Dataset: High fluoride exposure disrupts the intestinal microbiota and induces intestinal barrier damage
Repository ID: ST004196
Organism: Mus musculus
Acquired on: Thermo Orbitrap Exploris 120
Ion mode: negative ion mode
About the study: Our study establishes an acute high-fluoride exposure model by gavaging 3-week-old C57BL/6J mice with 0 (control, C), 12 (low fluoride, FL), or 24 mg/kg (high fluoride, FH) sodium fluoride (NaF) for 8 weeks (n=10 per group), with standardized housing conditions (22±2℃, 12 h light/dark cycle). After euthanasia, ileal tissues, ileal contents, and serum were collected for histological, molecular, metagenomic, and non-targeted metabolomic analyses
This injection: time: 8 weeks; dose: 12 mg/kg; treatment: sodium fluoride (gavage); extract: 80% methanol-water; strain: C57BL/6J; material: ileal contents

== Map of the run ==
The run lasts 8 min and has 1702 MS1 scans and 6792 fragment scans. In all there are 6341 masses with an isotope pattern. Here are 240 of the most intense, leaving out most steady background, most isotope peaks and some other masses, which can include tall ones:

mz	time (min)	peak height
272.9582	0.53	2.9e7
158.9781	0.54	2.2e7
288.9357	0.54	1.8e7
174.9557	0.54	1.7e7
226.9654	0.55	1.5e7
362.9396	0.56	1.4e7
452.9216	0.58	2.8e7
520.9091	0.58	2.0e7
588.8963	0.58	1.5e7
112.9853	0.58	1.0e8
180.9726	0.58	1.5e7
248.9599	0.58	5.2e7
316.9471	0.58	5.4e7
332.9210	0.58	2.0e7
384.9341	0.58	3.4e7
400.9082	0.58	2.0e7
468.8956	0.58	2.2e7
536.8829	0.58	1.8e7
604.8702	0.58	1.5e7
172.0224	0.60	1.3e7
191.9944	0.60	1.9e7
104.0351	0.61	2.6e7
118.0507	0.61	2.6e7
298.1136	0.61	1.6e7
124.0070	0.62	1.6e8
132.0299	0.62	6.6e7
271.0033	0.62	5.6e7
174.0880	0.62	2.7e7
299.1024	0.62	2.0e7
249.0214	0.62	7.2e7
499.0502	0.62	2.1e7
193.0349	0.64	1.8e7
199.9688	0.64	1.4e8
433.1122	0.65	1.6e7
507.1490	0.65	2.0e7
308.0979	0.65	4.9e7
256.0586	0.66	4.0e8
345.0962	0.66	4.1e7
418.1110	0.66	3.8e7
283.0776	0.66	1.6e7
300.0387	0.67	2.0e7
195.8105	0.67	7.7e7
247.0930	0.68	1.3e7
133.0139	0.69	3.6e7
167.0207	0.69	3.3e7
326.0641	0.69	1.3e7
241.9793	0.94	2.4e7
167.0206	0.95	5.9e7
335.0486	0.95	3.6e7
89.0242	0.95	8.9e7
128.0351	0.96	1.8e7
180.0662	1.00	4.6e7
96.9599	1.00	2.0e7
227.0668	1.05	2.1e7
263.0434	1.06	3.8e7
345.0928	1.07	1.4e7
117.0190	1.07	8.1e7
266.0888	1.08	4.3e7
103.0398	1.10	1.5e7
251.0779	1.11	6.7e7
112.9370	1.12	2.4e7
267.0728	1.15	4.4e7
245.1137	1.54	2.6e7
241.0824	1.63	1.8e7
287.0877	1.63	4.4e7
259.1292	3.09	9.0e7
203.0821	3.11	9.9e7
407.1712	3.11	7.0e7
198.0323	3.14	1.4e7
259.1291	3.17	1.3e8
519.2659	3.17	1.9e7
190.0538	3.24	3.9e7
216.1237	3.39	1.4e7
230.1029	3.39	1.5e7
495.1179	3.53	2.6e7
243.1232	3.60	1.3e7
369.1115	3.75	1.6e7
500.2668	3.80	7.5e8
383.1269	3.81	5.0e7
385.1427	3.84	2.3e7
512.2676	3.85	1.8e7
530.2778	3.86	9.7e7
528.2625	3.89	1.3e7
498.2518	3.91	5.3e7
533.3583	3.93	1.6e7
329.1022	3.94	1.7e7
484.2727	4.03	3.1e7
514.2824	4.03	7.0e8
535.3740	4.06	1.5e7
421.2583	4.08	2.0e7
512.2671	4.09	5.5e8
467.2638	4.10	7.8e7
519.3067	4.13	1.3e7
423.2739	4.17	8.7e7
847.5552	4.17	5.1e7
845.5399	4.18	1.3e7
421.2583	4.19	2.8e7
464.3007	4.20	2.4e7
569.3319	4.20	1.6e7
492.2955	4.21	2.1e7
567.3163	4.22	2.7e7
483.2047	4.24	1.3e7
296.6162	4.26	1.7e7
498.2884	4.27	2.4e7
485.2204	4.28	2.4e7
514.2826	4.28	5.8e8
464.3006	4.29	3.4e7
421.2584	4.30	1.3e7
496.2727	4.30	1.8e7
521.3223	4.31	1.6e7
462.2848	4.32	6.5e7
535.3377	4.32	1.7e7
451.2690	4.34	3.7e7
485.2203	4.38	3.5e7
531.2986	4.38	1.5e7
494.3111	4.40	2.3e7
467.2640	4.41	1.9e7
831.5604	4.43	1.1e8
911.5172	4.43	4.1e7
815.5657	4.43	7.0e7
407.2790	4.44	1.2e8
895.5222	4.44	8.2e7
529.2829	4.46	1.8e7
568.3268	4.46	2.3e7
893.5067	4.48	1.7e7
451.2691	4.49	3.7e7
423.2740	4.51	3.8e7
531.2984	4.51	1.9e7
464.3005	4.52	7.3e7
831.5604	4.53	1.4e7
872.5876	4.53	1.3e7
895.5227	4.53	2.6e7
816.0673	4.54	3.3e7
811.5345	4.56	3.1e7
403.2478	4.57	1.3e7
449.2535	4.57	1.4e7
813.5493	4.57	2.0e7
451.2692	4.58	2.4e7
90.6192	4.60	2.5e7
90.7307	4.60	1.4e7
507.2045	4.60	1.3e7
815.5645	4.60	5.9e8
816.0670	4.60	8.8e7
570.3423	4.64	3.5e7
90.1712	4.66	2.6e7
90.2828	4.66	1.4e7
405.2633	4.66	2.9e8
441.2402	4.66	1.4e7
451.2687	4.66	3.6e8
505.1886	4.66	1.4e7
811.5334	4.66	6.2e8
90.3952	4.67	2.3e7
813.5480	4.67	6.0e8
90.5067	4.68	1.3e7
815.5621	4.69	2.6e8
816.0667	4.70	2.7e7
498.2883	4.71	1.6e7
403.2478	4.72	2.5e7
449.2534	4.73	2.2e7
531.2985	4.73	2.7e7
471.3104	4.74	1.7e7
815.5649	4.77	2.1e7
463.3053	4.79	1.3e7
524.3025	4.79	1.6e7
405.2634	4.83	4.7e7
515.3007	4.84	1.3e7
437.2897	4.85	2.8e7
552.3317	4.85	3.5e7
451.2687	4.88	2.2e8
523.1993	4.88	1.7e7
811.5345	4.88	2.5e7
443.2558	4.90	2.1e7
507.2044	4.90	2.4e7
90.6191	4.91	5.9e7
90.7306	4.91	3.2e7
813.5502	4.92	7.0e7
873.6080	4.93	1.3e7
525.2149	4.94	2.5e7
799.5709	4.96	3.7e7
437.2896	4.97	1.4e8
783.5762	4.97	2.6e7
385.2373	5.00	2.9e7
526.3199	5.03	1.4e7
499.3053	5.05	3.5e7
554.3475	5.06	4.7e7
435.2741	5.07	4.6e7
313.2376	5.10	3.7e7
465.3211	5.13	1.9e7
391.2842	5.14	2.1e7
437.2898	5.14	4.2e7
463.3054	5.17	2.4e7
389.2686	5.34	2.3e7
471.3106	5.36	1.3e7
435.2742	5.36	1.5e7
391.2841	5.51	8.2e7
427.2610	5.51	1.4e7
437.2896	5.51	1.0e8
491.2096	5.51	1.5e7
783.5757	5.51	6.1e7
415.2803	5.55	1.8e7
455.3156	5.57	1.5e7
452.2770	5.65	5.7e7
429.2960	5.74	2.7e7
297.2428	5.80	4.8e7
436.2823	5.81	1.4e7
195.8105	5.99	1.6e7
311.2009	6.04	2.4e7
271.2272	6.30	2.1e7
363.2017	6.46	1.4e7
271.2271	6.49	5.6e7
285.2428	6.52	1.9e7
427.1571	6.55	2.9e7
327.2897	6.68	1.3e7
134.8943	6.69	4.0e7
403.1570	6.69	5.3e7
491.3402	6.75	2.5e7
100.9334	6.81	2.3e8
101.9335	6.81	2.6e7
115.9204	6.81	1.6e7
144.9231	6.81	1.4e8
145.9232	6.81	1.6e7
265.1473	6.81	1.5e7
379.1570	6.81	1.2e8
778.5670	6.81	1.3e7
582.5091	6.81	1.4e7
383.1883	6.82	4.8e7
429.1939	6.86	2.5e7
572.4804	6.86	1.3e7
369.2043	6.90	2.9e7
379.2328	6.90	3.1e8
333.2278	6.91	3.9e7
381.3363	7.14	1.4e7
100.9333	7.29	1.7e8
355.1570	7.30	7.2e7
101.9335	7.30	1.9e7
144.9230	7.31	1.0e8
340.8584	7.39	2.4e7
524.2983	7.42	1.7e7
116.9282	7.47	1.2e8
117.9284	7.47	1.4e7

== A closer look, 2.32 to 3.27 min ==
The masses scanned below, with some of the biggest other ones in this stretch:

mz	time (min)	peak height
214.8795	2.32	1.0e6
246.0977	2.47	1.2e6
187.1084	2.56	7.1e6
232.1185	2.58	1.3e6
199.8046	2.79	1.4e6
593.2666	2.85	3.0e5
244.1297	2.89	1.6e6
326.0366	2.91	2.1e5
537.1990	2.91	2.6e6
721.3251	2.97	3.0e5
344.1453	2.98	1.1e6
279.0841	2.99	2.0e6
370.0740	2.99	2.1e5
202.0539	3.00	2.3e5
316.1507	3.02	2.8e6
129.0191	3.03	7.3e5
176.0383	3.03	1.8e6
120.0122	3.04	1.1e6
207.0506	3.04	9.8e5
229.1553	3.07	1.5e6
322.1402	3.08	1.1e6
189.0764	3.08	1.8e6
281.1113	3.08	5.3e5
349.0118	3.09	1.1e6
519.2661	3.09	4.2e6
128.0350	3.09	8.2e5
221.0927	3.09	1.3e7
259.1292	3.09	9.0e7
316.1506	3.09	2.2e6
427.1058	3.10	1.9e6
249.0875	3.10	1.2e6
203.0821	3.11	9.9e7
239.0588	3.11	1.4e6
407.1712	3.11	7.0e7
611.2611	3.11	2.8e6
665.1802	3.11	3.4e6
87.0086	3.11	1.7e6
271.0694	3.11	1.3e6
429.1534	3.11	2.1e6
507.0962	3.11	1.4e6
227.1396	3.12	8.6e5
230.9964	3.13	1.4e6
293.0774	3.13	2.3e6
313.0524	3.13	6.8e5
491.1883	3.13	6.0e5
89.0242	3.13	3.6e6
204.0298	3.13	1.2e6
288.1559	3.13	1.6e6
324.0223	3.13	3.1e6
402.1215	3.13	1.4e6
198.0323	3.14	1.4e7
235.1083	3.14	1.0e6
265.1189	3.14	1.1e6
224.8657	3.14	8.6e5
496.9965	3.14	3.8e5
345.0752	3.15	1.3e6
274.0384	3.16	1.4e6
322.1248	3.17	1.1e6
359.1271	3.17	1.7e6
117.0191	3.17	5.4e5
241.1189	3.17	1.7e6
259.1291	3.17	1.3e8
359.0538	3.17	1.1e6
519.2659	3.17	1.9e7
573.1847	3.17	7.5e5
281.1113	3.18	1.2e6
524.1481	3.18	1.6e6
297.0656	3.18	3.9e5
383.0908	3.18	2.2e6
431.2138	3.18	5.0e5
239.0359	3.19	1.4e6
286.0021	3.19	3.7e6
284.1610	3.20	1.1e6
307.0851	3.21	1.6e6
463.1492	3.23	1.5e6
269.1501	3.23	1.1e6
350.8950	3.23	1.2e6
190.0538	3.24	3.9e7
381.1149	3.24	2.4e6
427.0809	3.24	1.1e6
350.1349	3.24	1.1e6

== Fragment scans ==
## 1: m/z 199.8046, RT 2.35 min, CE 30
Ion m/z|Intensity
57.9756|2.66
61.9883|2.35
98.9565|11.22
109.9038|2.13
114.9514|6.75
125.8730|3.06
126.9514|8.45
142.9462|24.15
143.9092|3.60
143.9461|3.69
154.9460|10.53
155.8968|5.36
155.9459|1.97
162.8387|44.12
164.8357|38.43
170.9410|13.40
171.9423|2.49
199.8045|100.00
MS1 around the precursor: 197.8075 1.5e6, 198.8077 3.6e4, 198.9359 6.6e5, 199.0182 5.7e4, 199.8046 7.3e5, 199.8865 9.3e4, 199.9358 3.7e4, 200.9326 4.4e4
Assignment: Likely inorganic or metal-containing ion.

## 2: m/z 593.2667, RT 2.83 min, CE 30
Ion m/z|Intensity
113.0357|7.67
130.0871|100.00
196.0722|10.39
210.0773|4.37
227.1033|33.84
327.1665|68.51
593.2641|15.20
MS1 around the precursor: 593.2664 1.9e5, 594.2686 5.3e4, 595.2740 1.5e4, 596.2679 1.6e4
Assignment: Tentative formulas, best first: C24H41N4O13- 0.87. Under C24H41N4O13-: assigned ions: 327.1665 C14H23N4O5-, 227.1033 C10H15N2O4-, 210.0773 C10H12NO4-, 196.0722 C8H10N3O3-, 130.0871 C6H12NO2-, 113.0357 C4H5N2O2-.

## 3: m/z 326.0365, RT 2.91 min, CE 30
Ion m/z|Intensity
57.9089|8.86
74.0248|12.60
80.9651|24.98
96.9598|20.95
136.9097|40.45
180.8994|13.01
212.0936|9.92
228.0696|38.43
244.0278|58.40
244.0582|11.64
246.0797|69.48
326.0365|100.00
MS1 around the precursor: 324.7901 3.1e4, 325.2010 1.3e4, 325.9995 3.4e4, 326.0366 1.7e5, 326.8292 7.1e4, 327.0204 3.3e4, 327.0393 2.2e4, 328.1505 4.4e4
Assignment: Likely formula C10H17NO7S2 ([M-H]-, ion C10H16NO7S2-).
Annotated peaks: 326.0365 C10H16NO7S2- (precursor) | 246.0797 C10H16NO4S- (loss of SO3) | 244.0582 C10H12O7-• | 244.0278 C9H10NO5S- | 228.0696 C10H14NO3S- (loss of H2O4S) | 96.9598 HO4S- | 80.9651 HO3S- | 74.0248 C2H4NO2-

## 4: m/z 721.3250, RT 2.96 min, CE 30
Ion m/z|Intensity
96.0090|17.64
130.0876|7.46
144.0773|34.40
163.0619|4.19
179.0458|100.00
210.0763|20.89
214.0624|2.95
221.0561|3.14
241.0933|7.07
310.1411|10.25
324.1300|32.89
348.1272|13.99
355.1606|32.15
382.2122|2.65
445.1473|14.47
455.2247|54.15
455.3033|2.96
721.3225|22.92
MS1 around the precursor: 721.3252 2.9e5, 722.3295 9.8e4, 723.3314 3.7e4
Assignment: No annotation.

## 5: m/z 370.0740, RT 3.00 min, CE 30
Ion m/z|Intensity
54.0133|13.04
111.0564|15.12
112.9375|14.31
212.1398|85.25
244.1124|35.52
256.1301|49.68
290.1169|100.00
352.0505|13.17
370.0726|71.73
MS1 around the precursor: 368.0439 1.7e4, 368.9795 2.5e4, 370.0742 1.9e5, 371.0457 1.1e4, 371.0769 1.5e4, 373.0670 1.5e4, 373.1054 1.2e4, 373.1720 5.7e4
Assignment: Tentative formulas, best first: C11H20N3O7S2- 0.42. Precursor loses SO3 to 290.1169.

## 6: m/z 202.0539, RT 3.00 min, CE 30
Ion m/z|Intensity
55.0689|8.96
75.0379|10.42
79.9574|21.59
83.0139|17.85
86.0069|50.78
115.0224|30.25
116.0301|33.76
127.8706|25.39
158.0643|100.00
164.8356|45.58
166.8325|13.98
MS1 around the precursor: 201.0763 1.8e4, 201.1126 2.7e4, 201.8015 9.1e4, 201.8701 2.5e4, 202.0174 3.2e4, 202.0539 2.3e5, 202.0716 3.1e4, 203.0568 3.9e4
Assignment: Precursor loses CO2 to 158.0643.

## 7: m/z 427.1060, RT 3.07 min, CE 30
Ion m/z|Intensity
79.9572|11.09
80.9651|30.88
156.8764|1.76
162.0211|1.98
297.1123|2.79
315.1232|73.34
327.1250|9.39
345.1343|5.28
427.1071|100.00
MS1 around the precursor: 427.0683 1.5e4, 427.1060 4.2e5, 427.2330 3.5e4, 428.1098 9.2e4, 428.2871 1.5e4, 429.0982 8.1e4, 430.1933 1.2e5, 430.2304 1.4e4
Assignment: Tentative formulas, best first: C19H23O9S- 0.72. The first would be C19H24O9S as [M-H]-. Under C19H23O9S-: assigned product ions: 345.1343 C19H21O6-, 315.1232 C18H19O5-, 80.9651 HO3S-.

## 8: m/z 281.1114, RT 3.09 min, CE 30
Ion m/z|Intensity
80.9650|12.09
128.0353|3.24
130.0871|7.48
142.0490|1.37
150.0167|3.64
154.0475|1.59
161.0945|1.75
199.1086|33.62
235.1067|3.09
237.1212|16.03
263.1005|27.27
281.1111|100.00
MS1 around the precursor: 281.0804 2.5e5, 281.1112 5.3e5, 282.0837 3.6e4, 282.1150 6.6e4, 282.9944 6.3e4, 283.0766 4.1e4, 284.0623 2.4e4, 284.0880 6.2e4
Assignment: Ion formula C11H18N2NaO5-; adduct and structure open. Class: Carboxylic acids and derivatives. Another ion of the same compound would help confirm this.
Annotated peaks: 281.1111 C11H18N2NaO5- (precursor) | 263.1005 C11H16N2NaO4- (loss of H2O) | 237.1212 C10H18N2NaO3- (loss of CO2) | 235.1067 C10H16N2NaO3- (loss of CH2O2) | 199.1086 C9H15N2O3- (loss of C2H3NaO2) | 161.0945 C9H14NaO- | 154.0475 C5H9NNaO3- | 150.0167 C5H5NNaO3- | 142.0490 C4H9NNaO3- | 130.0871 C6H12NO2- | 128.0353 C5H6NO3-

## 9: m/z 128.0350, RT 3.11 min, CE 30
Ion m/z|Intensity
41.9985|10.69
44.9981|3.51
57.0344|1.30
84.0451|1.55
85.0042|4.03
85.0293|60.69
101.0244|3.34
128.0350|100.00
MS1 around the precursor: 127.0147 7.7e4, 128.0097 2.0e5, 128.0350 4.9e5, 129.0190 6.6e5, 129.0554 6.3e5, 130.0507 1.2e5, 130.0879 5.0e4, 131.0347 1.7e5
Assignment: Ion formula C5H6NO3-; adduct and structure open. Possibly formed in the source.
Annotated peaks: 128.0350 C5H6NO3- (precursor) | 101.0244 C4H5O3- (loss of HCN) | 85.0293 C4H5O2- (loss of HNCO) | 44.9981 CHO2- (loss of C4H5NO) | 41.9985 CNO- (loss of C4H6O2)

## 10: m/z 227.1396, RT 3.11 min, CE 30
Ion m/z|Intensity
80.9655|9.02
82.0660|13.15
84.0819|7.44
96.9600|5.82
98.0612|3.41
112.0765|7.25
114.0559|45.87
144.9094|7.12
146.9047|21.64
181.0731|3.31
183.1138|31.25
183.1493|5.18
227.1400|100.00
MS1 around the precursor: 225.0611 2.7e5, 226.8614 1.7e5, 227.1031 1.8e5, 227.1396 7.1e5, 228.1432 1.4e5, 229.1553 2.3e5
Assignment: Likely formula C11H20N2O3 ([M-H]-, ion C11H19N2O3-). Class: Carboxylic acids and derivatives.
Annotated peaks: 227.1400 C11H19N2O3- (precursor) | 183.1493 C10H19N2O- (loss of CO2) | 183.1138 C9H15N2O2- (loss of C2H4O) | 114.0559 C5H8NO2- | 112.0765 C6H10NO- | 98.0612 C5H8NO- | 84.0819 C5H10N- | 82.0660 C5H8N-
Ranked candidates for C11H20N2O3 [M-H]-: Leucylproline, CC(C)CC(N)C(=O)N1CCCC1C(=O)O 9% | H-Ile-Pro-OH, CCC(C)C(N)C(=O)N1CCCC1C(=O)O 4% | something else 87%

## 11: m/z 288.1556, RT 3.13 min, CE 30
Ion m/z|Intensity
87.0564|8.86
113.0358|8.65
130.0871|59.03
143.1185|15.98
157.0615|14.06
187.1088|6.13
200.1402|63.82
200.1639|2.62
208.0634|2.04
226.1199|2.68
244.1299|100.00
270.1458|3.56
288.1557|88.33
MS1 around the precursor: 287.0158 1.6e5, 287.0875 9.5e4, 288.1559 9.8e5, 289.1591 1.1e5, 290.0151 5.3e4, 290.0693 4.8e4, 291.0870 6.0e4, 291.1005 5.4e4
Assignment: Ion formula C12H22N3O5-; adduct and structure open.
Annotated peaks: 288.1557 C12H22N3O5- (precursor) | 244.1299 C10H18N3O4- (loss of C2H4O) | 200.1402 C9H18N3O2- (loss of C3H4O3) | 187.1088 C8H15N2O3- | 157.0615 C6H9N2O3- | 143.1185 C7H15N2O- | 130.0871 C6H12NO2- | 113.0358 C4H5N2O2- | 87.0564 C3H7N2O-

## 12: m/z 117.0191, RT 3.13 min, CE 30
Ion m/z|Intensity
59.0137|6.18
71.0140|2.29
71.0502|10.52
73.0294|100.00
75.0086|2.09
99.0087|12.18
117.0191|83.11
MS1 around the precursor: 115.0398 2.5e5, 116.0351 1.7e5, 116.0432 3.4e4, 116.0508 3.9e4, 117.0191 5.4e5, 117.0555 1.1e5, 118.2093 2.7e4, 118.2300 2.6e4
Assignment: Ion formula C4H5O4-; adduct and structure open.
Annotated peaks: 117.0191 C4H5O4- (precursor) | 99.0087 C4H3O3- (loss of H2O) | 73.0294 C3H5O2- (loss of CO2) | 59.0137 C2H3O2- (loss of C2H2O2)

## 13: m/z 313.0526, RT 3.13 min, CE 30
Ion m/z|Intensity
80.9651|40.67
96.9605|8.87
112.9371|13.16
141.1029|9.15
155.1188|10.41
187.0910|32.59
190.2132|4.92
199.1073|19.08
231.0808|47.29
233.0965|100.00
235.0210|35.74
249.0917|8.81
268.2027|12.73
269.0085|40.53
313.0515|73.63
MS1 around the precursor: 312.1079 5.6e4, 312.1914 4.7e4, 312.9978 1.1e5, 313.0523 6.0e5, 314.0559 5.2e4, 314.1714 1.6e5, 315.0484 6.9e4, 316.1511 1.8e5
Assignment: Likely formula C9H18N2O6S2 ([M-H]-, ion C9H17N2O6S2-). Class: Carboxylic acids and derivatives.
Annotated peaks: 313.0515 C9H17N2O6S2- (precursor) | 249.0917 C9H17N2O4S- (loss of O2S) | 235.0210 C7H11N2O3S2- (loss of C2H6O3) | 233.0965 C9H17N2O3S- (loss of SO3) | 231.0808 C9H15N2O3S- (loss of H2O3S) | 187.0910 C8H15N2OS- | 155.1188 C8H15N2O- | 141.1029 C7H13N2O- | 112.9371 HO3S2- | 96.9605 HO4S- | 80.9651 HO3S-

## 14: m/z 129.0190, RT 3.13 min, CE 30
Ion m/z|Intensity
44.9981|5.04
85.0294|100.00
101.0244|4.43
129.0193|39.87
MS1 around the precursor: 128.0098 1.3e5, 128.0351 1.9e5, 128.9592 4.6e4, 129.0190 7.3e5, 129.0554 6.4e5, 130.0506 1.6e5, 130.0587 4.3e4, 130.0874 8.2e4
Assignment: Likely formula C5H6O4 ([M-H]-, ion C5H5O4-).
Annotated peaks: 129.0193 C5H5O4- (precursor) | 101.0244 C4H5O3- (loss of CO) | 85.0294 C4H5O2- (loss of CO2) | 44.9981 CHO2- (loss of C4H4O2)
Ranked candidates for C5H6O4 [M-H]-: Citraconic acid, CC(=CC(=O)O)C(=O)O 34% | 2-methyl-3,4-dioxobutanoic acid, CC(C(=O)O)C(=O)C=O 7% | O=C1CCC(C(=O)O)O1 4% | 2,5-dioxopentanoic acid, O=CCCC(=O)C(=O)O 4% | something else 51%

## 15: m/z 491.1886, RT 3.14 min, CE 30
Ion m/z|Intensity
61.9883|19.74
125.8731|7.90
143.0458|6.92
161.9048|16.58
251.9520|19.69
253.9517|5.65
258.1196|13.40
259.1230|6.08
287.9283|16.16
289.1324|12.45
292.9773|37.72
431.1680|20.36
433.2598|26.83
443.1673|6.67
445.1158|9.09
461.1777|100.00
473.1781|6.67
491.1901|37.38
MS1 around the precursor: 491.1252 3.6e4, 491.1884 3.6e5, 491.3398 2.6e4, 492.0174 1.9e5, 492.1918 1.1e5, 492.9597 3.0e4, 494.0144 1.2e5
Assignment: Precursor loses CH2O to 461.1777, C2H4O2 to 431.1680.

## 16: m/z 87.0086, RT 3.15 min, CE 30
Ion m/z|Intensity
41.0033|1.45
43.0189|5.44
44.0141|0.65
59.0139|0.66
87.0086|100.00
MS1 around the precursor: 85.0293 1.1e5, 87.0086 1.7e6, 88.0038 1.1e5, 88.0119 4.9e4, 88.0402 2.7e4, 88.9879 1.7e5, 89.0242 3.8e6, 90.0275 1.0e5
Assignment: Ion formula C3H3O3-; adduct and structure open. Possibly formed in the source.
Annotated peaks: 87.0086 C3H3O3- (precursor) | 59.0139 C2H3O2- (loss of CO) | 43.0189 C2H3O- (loss of CO2) | 41.0033 C2HO- (loss of CH2O2)

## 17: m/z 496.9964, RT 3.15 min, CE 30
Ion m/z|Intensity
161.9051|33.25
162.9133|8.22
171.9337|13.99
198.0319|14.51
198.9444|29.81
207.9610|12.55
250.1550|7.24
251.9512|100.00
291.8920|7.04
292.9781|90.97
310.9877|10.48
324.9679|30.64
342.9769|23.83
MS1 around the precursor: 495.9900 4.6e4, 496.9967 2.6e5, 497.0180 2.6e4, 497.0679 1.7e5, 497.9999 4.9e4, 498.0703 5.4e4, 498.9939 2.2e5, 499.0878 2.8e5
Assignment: Likely inorganic or metal-containing ion.

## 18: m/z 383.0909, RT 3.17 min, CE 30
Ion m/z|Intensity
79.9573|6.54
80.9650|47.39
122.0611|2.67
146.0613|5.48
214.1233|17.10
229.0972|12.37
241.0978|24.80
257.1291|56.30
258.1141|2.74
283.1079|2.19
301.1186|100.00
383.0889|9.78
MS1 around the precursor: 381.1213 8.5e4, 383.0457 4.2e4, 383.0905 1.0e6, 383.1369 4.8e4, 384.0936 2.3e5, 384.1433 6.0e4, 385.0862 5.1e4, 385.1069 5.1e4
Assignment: Best formula C16H20N2O7S as [M-H]-; not identified further.
Annotated peaks: 383.0889 C16H19N2O7S- (precursor) | 301.1186 C16H17N2O4- (loss of H2O3S) | 257.1291 C15H17N2O2- | 241.0978 C14H13N2O2- | 229.0972 C13H13N2O2- | 214.1233 C14H16NO- | 146.0613 C9H8NO- | 80.9650 HO3S-

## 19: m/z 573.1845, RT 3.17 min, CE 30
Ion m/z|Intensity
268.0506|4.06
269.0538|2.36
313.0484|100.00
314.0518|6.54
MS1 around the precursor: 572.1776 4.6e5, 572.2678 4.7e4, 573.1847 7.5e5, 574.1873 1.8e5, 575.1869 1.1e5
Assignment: Tentative formulas, best first: C24H34N2O12P- 0.12.

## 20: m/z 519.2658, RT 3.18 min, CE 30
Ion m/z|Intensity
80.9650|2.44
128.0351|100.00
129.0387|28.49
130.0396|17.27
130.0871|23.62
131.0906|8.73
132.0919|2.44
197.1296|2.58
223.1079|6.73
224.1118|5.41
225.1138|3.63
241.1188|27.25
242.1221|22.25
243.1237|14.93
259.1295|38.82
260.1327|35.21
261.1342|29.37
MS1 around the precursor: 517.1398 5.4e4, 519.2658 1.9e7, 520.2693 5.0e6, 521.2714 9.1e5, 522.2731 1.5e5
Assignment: Ion formula C22H39N4O10-; adduct and structure open. Class: Carboxylic acids and derivatives. Another ion of the same compound would help confirm this.
Annotated peaks: 259.1295 C11H19N2O5- | 241.1188 C11H17N2O4- | 223.1079 C11H15N2O3- | 130.0871 C6H12NO2- | 128.0351 C5H6NO3-

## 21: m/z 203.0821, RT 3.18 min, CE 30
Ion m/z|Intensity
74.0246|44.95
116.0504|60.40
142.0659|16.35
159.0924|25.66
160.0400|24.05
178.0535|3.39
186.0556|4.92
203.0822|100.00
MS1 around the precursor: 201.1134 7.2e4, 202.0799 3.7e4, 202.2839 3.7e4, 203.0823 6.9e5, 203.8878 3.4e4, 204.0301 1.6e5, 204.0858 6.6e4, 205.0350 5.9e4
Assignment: Ion formula C11H11N2O2-; adduct and structure open. Class: Indoles and derivatives.
Annotated peaks: 203.0822 C11H11N2O2- (precursor) | 186.0556 C11H8NO2- (loss of NH3) | 160.0400 C9H6NO2- (loss of C2H5N) | 159.0924 C10H11N2- (loss of CO2) | 142.0659 C10H8N- (loss of CH3NO2) | 116.0504 C8H6N- (loss of C3H5NO2) | 74.0246 C2H4NO2-

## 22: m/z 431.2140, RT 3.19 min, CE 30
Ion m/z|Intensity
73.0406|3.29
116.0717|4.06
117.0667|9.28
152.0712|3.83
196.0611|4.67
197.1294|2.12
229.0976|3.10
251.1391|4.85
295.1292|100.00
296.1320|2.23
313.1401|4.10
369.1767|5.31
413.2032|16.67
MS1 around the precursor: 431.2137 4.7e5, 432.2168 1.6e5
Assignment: Tentative composition C18H31N4O8-.
Annotated peaks: 413.2032 C18H29N4O7- (loss of H2O) | 369.1767 C16H25N4O6- (loss of C2H6O2) | 313.1401 C14H21N2O6- | 295.1292 C14H19N2O5- | 251.1391 C13H19N2O3- | 196.0611 C9H10NO4- | 117.0667 C4H9N2O2- | 116.0717 C5H10NO2-

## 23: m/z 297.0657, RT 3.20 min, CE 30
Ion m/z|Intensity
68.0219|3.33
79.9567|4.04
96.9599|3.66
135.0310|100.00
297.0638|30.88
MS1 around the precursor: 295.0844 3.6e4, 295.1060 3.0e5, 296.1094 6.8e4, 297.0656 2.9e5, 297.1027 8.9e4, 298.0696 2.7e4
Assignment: Tentative composition C11H13N4O4S-.
Annotated peaks: 297.0638 C11H13N4O4S- (precursor) | 135.0310 C5H3N4O-

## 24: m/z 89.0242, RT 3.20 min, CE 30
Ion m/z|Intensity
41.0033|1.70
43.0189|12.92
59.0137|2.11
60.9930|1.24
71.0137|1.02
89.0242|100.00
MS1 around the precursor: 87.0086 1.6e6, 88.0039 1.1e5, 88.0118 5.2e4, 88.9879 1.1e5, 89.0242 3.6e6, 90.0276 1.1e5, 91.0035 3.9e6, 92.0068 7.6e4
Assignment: Ion formula C3H5O3-; adduct and structure open. Possibly formed in the source.
Annotated peaks: 89.0242 C3H5O3- (precursor) | 71.0137 C3H3O2- (loss of H2O) | 60.9930 CHO3- (loss of C2H4) | 59.0137 C2H3O2- (loss of CH2O) | 43.0189 C2H3O- (loss of CH2O2) | 41.0033 C2HO- (loss of CH4O2)

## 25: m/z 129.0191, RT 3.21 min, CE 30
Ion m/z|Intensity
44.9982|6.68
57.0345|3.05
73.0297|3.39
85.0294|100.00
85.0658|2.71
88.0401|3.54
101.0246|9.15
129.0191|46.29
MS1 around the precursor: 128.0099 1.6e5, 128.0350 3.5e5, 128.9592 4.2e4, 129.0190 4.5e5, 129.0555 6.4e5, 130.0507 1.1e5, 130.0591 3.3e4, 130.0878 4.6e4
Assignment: Likely formula C5H6O4 ([M-H]-, ion C5H5O4-).
Annotated peaks: 129.0191 C5H5O4- (precursor) | 101.0246 C4H5O3- (loss of CO) | 85.0294 C4H5O2- (loss of CO2) | 44.9982 CHO2- (loss of C4H4O2)
Ranked candidates for C5H6O4 [M-H]-: Citraconic acid, CC(=CC(=O)O)C(=O)O 34% | 2-methyl-3,4-dioxobutanoic acid, CC(C(=O)O)C(=O)C=O 7% | O=C1CCC(C(=O)O)O1 4% | 2,5-dioxopentanoic acid, O=CCCC(=O)C(=O)O 4% | something else 51%

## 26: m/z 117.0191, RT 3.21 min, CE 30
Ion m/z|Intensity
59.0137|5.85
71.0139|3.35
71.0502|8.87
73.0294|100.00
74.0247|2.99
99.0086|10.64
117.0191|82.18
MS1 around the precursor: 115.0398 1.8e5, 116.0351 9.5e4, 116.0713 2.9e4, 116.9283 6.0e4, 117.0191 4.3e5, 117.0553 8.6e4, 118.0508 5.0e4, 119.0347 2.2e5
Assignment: Ion formula C4H5O4-; adduct and structure open.
Annotated peaks: 117.0191 C4H5O4- (precursor) | 99.0086 C4H3O3- (loss of H2O) | 73.0294 C3H5O2- (loss of CO2) | 59.0137 C2H3O2- (loss of C2H2O2)

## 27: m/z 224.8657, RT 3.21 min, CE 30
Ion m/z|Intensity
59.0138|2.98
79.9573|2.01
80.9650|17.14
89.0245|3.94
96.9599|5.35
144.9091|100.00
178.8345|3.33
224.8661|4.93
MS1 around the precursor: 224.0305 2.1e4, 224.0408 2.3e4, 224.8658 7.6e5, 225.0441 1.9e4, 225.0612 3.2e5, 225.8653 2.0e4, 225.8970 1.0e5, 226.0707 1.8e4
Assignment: Likely inorganic or metal-containing ion.

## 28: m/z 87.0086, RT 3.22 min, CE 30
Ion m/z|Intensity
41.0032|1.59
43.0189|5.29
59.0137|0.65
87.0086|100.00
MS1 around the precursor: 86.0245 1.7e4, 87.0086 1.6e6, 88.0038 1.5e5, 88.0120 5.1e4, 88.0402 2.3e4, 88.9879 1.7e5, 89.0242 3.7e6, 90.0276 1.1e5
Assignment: Ion formula C3H3O3-; adduct and structure open. Possibly formed in the source.
Annotated peaks: 87.0086 C3H3O3- (precursor) | 59.0137 C2H3O2- (loss of CO) | 43.0189 C2H3O- (loss of CO2) | 41.0032 C2HO- (loss of CH2O2)

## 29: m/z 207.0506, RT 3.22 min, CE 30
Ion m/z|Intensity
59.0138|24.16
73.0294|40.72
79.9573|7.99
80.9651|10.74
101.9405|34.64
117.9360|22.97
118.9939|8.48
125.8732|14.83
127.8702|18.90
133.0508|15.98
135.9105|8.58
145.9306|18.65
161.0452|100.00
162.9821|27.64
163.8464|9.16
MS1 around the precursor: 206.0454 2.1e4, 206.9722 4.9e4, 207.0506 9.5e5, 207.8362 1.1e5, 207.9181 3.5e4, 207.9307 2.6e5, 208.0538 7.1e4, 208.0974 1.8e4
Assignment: Ion formula C7H11O7-; adduct and structure open. This scan alone may not settle the call.
Annotated peaks: 161.0452 C6H9O5- (loss of CH2O2) | 133.0508 C5H9O4- (loss of C2H2O3) | 73.0294 C3H5O2- | 59.0138 C2H3O2-

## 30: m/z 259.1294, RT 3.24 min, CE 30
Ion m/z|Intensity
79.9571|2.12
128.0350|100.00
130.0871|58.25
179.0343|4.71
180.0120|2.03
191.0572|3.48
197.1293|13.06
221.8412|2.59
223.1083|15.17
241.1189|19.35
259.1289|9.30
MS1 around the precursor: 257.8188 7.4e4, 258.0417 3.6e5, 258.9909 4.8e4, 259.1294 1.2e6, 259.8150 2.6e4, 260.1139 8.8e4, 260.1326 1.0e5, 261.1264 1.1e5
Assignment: Ion formula C11H19N2O5-; adduct and structure open. Class: Carboxylic acids and derivatives.
Annotated peaks: 259.1289 C11H19N2O5- (precursor) | 241.1189 C11H17N2O4- (loss of H2O) | 223.1083 C11H15N2O3- (loss of 2 H2O) | 197.1293 C10H17N2O2- (loss of CH2O3) | 130.0871 C6H12NO2- | 128.0350 C5H6NO3-

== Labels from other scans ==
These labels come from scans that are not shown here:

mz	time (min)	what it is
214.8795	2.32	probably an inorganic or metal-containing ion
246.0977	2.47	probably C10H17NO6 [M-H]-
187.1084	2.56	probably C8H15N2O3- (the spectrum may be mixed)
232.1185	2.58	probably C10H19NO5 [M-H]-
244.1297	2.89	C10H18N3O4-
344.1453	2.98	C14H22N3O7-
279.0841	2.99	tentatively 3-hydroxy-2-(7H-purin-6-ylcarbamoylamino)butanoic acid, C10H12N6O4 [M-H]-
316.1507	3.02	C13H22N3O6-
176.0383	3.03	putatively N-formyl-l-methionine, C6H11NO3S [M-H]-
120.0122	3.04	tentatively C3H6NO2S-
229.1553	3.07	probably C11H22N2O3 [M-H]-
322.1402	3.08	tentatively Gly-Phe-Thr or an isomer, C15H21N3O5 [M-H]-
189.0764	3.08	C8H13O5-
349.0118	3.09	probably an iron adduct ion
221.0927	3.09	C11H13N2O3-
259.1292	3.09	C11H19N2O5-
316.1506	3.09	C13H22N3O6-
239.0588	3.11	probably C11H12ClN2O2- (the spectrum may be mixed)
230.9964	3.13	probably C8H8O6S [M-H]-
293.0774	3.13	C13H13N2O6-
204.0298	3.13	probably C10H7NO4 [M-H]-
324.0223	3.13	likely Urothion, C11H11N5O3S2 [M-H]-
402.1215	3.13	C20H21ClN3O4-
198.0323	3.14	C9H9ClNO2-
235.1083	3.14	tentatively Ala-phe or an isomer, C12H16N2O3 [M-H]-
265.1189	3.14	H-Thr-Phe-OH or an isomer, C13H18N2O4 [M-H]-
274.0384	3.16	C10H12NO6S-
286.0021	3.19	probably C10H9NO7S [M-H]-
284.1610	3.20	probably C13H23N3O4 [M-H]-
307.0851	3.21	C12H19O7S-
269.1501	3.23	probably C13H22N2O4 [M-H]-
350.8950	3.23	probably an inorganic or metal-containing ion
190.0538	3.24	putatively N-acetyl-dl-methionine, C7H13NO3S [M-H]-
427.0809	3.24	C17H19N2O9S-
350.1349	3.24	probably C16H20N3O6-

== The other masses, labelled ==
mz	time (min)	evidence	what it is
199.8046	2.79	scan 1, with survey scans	probably an isotope peak of 197.8075
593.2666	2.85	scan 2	unassigned
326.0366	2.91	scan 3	probably C10H17NO7S2 [M-H]-
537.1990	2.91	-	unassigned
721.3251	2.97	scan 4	unassigned
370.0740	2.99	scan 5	unassigned
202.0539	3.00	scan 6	unassigned
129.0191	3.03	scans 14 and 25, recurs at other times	probably C5H6O4 [M-H]- (perhaps background, or a peak's tail)
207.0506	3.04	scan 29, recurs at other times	probably C7H11O7- (perhaps background, or a peak's tail)
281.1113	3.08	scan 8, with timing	probably [M+Na-2H]- of the molecule that gives 259.1292 (C11H20N2O5)
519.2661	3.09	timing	probably [2M-H]- of the molecule that gives 259.1292 (C11H20N2O5)
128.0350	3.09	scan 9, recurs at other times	C5H6NO3- (perhaps background, or a peak's tail)
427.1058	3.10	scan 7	unassigned
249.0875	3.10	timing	probably [M+HCOO]- of the molecule that gives 239.0588 (C11H12N2O2)
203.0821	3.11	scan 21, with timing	probably [M-H]- of the molecule that gives 239.0588 (C11H12N2O2)
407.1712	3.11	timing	probably [2M-H]- of the molecule that gives 239.0588 (C11H12N2O2)
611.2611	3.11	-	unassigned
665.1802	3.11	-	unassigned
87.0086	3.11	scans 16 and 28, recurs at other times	C3H3O3- (perhaps background, or a peak's tail)
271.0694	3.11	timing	probably [M-H+HCOONa]- of the molecule that gives 239.0588 (C11H12N2O2)
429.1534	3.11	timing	probably [2M+Na-2H]- of the molecule that gives 239.0588 (C11H12N2O2)
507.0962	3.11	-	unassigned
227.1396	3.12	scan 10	probably C11H20N2O3 [M-H]-
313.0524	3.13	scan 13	probably C9H18N2O6S2 [M-H]-
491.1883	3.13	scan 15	unassigned
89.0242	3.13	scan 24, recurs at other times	C3H5O3- (perhaps background, or a peak's tail)
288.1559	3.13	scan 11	C12H22N3O5-
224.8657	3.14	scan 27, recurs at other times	probably an inorganic or metal-containing ion (perhaps background, or a peak's tail)
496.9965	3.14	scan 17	probably an inorganic or metal-containing ion
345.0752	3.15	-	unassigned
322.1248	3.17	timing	probably [M+NO3]- of the molecule that gives 259.1291 (C11H20N2O5)
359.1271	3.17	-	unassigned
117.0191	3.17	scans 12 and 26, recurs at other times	C4H5O4- (perhaps background, or a peak's tail)
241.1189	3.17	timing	probably [M-H-H2O]- of the molecule that gives 259.1291 (C11H20N2O5)
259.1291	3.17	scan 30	C11H19N2O5-, which with 322.1248, 281.1113, 241.1189 and 519.2659 fits [M-H]- of C11H20N2O5
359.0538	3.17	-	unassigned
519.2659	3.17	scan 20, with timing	probably [2M-H]- of the molecule that gives 259.1291 (C11H20N2O5)
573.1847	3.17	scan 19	unassigned
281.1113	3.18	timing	probably [M+Na-2H]- of the molecule that gives 259.1291 (C11H20N2O5)
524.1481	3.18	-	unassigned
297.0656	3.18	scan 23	tentatively C11H13N4O4S-
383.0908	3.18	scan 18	probably C16H20N2O7S [M-H]-
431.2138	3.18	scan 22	tentatively C18H31N4O8-
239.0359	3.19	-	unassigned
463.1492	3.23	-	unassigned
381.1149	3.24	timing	probably [2M-H]- of the molecule that gives 190.0538 (putatively N-acetyl-dl-methionine)

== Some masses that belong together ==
- At 3.09 min, 3 masses probably come from one molecule, C11H20N2O5: 259.1292 [M-H]-, 281.1113 [M+Na-2H]- and 519.2661 [2M-H]-.
- At 3.11 min, 6 masses probably come from one molecule, C11H12N2O2: 239.0588 [M+Cl]-, 203.0821 [M-H]-, 249.0875 [M+HCOO]-, 271.0694 [M-H+HCOONa]-, 407.1712 [2M-H]- and 429.1534 [2M+Na-2H]-.
- At 3.17 min, 5 masses probably come from one molecule, C11H20N2O5: 259.1291 [M-H]-, 322.1248 [M+NO3]-, 281.1113 [M+Na-2H]-, 241.1189 [M-H-H2O]- and 519.2659 [2M-H]-.
- At 3.24 min, 2 masses probably come from one molecule, putatively N-acetyl-dl-methionine (C7H13NO3S): 190.0538 [M-H]- and 381.1149 [2M-H]-.